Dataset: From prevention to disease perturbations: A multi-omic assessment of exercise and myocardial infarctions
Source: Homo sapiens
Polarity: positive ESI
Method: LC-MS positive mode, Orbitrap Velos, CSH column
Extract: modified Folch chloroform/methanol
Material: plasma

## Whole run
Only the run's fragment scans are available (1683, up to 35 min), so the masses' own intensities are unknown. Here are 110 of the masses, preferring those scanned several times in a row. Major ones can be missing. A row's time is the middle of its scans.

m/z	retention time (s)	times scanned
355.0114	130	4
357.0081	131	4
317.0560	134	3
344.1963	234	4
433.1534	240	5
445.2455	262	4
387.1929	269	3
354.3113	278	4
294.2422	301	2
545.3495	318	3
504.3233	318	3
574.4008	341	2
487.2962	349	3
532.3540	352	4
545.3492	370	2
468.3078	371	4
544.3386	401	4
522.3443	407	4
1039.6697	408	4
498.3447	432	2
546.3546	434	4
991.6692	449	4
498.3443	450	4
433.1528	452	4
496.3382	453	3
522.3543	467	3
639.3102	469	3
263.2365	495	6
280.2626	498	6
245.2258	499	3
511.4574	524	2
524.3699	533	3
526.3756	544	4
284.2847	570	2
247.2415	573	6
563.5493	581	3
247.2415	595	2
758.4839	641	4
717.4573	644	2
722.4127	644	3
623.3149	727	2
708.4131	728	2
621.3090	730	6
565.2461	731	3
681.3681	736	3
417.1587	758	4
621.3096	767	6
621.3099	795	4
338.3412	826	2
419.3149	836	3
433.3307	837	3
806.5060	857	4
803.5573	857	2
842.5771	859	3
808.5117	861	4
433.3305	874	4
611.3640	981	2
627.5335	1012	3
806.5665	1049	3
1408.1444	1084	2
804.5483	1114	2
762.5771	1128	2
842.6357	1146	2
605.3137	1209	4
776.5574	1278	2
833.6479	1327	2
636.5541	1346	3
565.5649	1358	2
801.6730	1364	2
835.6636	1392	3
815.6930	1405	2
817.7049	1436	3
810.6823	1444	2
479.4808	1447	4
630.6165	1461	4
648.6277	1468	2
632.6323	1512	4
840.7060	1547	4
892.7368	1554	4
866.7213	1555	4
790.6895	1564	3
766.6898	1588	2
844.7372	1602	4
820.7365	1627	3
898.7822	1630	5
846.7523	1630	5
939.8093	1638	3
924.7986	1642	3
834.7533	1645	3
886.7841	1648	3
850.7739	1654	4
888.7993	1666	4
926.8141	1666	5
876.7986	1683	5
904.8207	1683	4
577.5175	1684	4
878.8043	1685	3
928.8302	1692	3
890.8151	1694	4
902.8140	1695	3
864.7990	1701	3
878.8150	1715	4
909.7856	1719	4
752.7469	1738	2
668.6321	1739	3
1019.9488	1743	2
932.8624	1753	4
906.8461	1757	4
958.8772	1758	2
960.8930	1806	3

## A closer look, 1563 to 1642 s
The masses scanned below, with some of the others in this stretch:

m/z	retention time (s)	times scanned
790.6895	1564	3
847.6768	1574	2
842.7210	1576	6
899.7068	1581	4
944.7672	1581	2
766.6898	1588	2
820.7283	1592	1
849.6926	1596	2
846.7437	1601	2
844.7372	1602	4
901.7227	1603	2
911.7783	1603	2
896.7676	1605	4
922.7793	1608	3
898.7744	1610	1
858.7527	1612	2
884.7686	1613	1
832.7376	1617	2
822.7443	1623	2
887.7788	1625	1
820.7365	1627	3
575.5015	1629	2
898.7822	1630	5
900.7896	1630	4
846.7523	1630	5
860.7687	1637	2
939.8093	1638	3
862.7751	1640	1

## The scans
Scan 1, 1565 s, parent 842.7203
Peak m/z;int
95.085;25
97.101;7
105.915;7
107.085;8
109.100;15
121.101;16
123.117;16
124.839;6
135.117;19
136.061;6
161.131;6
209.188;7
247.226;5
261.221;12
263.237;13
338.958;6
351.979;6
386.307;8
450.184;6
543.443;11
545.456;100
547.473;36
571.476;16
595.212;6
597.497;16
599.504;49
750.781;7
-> triacylglycerol; TG 50:5; C53H92O6; [M+NH4]+.
Fragment ions: 95.085 C7H11+; 97.101 C7H13+; 107.085 C8H11+; 109.100 C8H13+; 121.101 C9H13+; 123.117 C9H15+; 135.117 C10H15+; 136.061 C4H10NO4+; 247.226 C14H31O3+; 261.221 C18H29O+; 263.237 C18H31O+; 386.307 C25H40NO2+; 545.456 C35H61O4+; 547.473 C35H63O4+; 599.504 C39H67O4+

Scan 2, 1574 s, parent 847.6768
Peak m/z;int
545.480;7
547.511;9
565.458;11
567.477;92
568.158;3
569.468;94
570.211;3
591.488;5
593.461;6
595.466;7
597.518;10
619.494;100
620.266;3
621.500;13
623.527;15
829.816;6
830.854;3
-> Appears at about the same time as scan 1, and together they fit one molecule, C53H92O6, as [M+NH4]+ there and [M+Na]+ here. The ion is then C53H92NaO6+.
Fragment ions: 565.458 C36H62NaO3+; 569.468 C39H62NaO+; 619.494 C38H67O6+

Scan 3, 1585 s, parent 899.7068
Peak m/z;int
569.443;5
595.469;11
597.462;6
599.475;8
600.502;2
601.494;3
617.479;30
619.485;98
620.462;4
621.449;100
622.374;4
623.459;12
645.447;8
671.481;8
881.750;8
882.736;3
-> Best ion formula, uncertain: C57H96NaO6+.
Fragment ions: 597.462 C40H62NaO2+; 617.479 C38H65O6+; 645.447 C40H62NaO5+

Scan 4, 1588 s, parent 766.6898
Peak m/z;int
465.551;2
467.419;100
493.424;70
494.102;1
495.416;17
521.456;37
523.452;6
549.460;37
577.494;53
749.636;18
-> Ion formula C47H92NO6+; adduct and structure open.

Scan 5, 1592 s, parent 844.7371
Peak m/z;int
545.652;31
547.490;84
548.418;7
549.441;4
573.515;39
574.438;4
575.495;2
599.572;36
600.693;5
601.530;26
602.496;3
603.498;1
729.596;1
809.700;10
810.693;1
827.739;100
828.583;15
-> Best ion formula, uncertain: C53H98NO6+. (p = 0.86). Likely class: Glycerolipids.
Fragment ions: 547.490 C32H67O6+; 809.700 C53H93O5+ (loss of H2O + NH3); 827.739 C53H97NO5+•

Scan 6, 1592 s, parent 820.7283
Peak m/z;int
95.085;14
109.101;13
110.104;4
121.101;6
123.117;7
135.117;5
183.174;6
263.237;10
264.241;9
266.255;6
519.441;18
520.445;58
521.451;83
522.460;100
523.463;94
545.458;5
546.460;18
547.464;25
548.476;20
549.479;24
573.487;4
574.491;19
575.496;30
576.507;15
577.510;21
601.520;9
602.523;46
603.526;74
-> Best ion formula, uncertain: C51H96NO6+. The selected precursor is its M+2 isotope peak.

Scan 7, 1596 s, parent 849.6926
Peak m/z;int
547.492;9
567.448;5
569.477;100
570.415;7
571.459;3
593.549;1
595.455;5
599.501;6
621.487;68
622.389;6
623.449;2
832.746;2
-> Best ion formula, uncertain: C53H94NaO6+.
Fragment ions: 547.492 C32H67O6+; 621.487 C39H66NaO4+

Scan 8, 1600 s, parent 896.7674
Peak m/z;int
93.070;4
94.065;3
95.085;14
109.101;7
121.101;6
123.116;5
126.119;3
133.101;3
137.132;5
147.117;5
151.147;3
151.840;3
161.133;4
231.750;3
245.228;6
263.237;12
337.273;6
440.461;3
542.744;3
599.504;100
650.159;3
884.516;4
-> triacylglycerol; TG 54:6; C57H98O6; [M+NH4]+. Only the total of carbons and double bonds is known.
Fragment ions: 95.085 C7H11+; 109.101 C8H13+; 121.101 C9H13+; 123.116 C9H15+; 137.132 C10H17+; 147.117 C11H15+; 263.237 C18H31O+; 337.273 C21H37O3+; 599.504 C39H67O4+

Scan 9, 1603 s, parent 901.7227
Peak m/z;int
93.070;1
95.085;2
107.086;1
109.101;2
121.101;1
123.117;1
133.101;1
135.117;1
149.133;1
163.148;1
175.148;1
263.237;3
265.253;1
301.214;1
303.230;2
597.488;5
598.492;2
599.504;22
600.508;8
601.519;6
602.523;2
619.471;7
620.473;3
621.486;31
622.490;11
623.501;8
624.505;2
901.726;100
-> Comes out with scan 8, and together they fit one molecule, C57H98O6, as [M+NH4]+ there and [M+Na]+ here. So this ion is probably C57H98NaO6+.
Fragment ions: 95.085 C7H11+; 109.101 C8H13+; 121.101 C9H13+; 123.117 C9H15+; 263.237 C18H31O+; 303.230 C18H32NaO2+; 597.488 C39H65O4+; 599.504 C39H67O4+; 901.726 precursor

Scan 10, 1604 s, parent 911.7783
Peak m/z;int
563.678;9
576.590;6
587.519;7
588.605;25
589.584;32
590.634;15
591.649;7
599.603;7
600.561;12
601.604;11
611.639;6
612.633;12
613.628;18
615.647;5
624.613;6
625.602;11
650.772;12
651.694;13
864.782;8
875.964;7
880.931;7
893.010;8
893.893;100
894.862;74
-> Ion formula C57H103N2O6+; adduct and structure open. This ion alone may not settle the call.

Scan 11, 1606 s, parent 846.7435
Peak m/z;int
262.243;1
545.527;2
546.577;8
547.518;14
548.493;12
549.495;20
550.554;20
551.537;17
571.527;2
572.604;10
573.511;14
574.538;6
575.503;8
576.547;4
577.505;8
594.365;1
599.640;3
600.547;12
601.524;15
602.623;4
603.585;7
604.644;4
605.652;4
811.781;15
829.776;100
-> Best ion formula, uncertain: C53H98NO6+. The selected precursor is its M+2 isotope peak.

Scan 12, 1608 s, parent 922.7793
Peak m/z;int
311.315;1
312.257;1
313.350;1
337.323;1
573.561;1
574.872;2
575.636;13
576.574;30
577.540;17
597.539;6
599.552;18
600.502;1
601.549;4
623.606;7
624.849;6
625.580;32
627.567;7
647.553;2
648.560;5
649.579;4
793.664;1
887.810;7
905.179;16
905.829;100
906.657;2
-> Best ion formula, uncertain: C59H104NO6+. A better scan would help confirm this. Much of the strong signal is not assigned to this ion.

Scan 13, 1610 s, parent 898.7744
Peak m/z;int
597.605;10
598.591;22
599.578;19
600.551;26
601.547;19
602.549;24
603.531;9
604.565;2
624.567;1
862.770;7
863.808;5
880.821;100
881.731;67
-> Ion formula C57H102NO6+; adduct and structure open. The selected precursor is its M+2 isotope peak.

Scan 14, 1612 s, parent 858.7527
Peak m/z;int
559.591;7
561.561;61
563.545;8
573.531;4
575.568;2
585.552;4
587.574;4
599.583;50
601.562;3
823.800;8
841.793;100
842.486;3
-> Ion formula C54H100NO6+; adduct and structure open. (p = 0.97). Likely class: Glycerolipids. A better scan would help confirm this.
Fragment ions: 561.561 C38H73O2+; 587.574 C40H75O2+

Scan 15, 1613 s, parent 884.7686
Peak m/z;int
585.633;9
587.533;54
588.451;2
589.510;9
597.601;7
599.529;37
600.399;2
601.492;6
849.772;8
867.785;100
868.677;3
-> Best ion formula, uncertain: C56H102NO6+. Much of the strong signal is not assigned to this ion.

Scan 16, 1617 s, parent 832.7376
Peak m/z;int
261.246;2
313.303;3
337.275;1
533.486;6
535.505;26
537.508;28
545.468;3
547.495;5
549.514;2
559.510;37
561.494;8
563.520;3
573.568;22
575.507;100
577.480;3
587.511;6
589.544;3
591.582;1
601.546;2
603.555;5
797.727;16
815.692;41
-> Ion formula C52H98NO6+; adduct and structure open.

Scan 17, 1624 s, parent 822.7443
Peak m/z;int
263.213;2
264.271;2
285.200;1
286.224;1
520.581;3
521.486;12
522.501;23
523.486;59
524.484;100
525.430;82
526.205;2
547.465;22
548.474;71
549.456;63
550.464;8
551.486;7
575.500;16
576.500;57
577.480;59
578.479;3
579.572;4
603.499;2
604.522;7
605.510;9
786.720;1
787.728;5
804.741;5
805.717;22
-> Ion formula C51H98NO6+; adduct and structure open. The selected precursor is its M+2 isotope peak.

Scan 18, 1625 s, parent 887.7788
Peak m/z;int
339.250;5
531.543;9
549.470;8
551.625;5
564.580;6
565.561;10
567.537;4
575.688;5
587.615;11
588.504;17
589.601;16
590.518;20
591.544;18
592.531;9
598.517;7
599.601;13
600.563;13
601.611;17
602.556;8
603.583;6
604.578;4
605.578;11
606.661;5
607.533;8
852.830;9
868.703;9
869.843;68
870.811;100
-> Best ion formula, uncertain: C55H103N2O6+. This ion alone may not settle the call.

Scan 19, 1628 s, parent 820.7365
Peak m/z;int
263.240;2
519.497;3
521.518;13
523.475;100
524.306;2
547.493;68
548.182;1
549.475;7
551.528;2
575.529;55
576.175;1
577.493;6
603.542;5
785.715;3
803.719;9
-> Ion formula C51H98NO6+; adduct and structure open. (p = 0.98). Likely class: Glycerolipids. A better scan would help confirm this.
Fragment ions: 547.493 C32H67O6+; 575.529 C37H69NO3+•

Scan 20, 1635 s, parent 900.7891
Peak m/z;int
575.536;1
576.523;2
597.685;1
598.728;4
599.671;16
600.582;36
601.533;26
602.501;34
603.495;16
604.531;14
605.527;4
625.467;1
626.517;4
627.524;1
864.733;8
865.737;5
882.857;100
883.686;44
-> Best ion formula, uncertain: C57H104NO6+. The selected precursor is its M+2 isotope peak.

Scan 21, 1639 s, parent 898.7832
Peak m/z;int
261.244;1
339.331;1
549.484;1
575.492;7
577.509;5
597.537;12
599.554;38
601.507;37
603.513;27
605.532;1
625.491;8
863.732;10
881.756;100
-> Best ion formula, uncertain: C57H104NO6+. (p = 0.81). Likely class: Glycerolipids.
Fragment ions: 601.507 C38H67NO4+•; 881.756 C57H101O6+ (loss of NH3)

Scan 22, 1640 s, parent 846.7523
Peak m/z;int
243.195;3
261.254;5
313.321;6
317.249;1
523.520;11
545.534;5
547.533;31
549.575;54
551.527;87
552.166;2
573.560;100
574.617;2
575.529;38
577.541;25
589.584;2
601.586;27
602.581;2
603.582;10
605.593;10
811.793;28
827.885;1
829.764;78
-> Ion formula C53H100NO6+; adduct and structure open. (p = 0.97). Likely class: Glycerolipids. A better scan would help confirm this.
Fragment ions: 573.560 C39H73O2+; 575.529 C37H69NO3+•

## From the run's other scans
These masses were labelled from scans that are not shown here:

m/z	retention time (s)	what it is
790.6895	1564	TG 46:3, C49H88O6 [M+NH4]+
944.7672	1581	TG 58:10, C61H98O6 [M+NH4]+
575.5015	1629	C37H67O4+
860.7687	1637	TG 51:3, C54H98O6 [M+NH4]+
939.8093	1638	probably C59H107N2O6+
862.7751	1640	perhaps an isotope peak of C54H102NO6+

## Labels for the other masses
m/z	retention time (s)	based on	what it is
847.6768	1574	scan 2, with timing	probably [M+Na]+ of the molecule that gives 842.7210 (TG 50:5)
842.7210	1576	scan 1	TG 50:5, C53H92O6 [M+NH4]+
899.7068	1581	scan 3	tentatively C57H96NaO6+
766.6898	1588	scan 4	probably C47H92NO6+
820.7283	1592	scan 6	perhaps an isotope peak of C51H96NO6+
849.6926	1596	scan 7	tentatively C53H94NaO6+
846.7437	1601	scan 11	perhaps an isotope peak of C53H98NO6+
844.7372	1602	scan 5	tentatively C53H98NO6+
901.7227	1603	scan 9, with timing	probably [M+Na]+ of the molecule that gives 896.7676 (TG 54:6)
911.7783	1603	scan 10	probably C57H103N2O6+
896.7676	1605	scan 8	TG 54:6, C57H98O6 [M+NH4]+
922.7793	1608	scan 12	tentatively C59H104NO6+ (the spectrum may be mixed)
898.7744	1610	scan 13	perhaps an isotope peak of C57H102NO6+
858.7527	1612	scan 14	probably C54H100NO6+
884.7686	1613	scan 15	tentatively C56H102NO6+ (the spectrum may be mixed)
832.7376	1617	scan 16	probably C52H98NO6+
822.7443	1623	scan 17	perhaps an isotope peak of C51H98NO6+
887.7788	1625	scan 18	tentatively C55H103N2O6+
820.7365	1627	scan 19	probably C51H98NO6+
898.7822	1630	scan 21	tentatively C57H104NO6+
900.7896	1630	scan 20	perhaps an isotope peak of C57H104NO6+
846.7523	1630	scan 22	probably C53H100NO6+

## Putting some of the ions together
- At 1576 s, 2 masses probably come from one molecule, TG 50:5 (C53H92O6): 842.7210 [M+NH4]+ and 847.6768 [M+Na]+.
- At 1605 s, 2 masses probably come from one molecule, TG 54:6 (C57H98O6): 896.7676 [M+NH4]+ and 901.7227 [M+Na]+.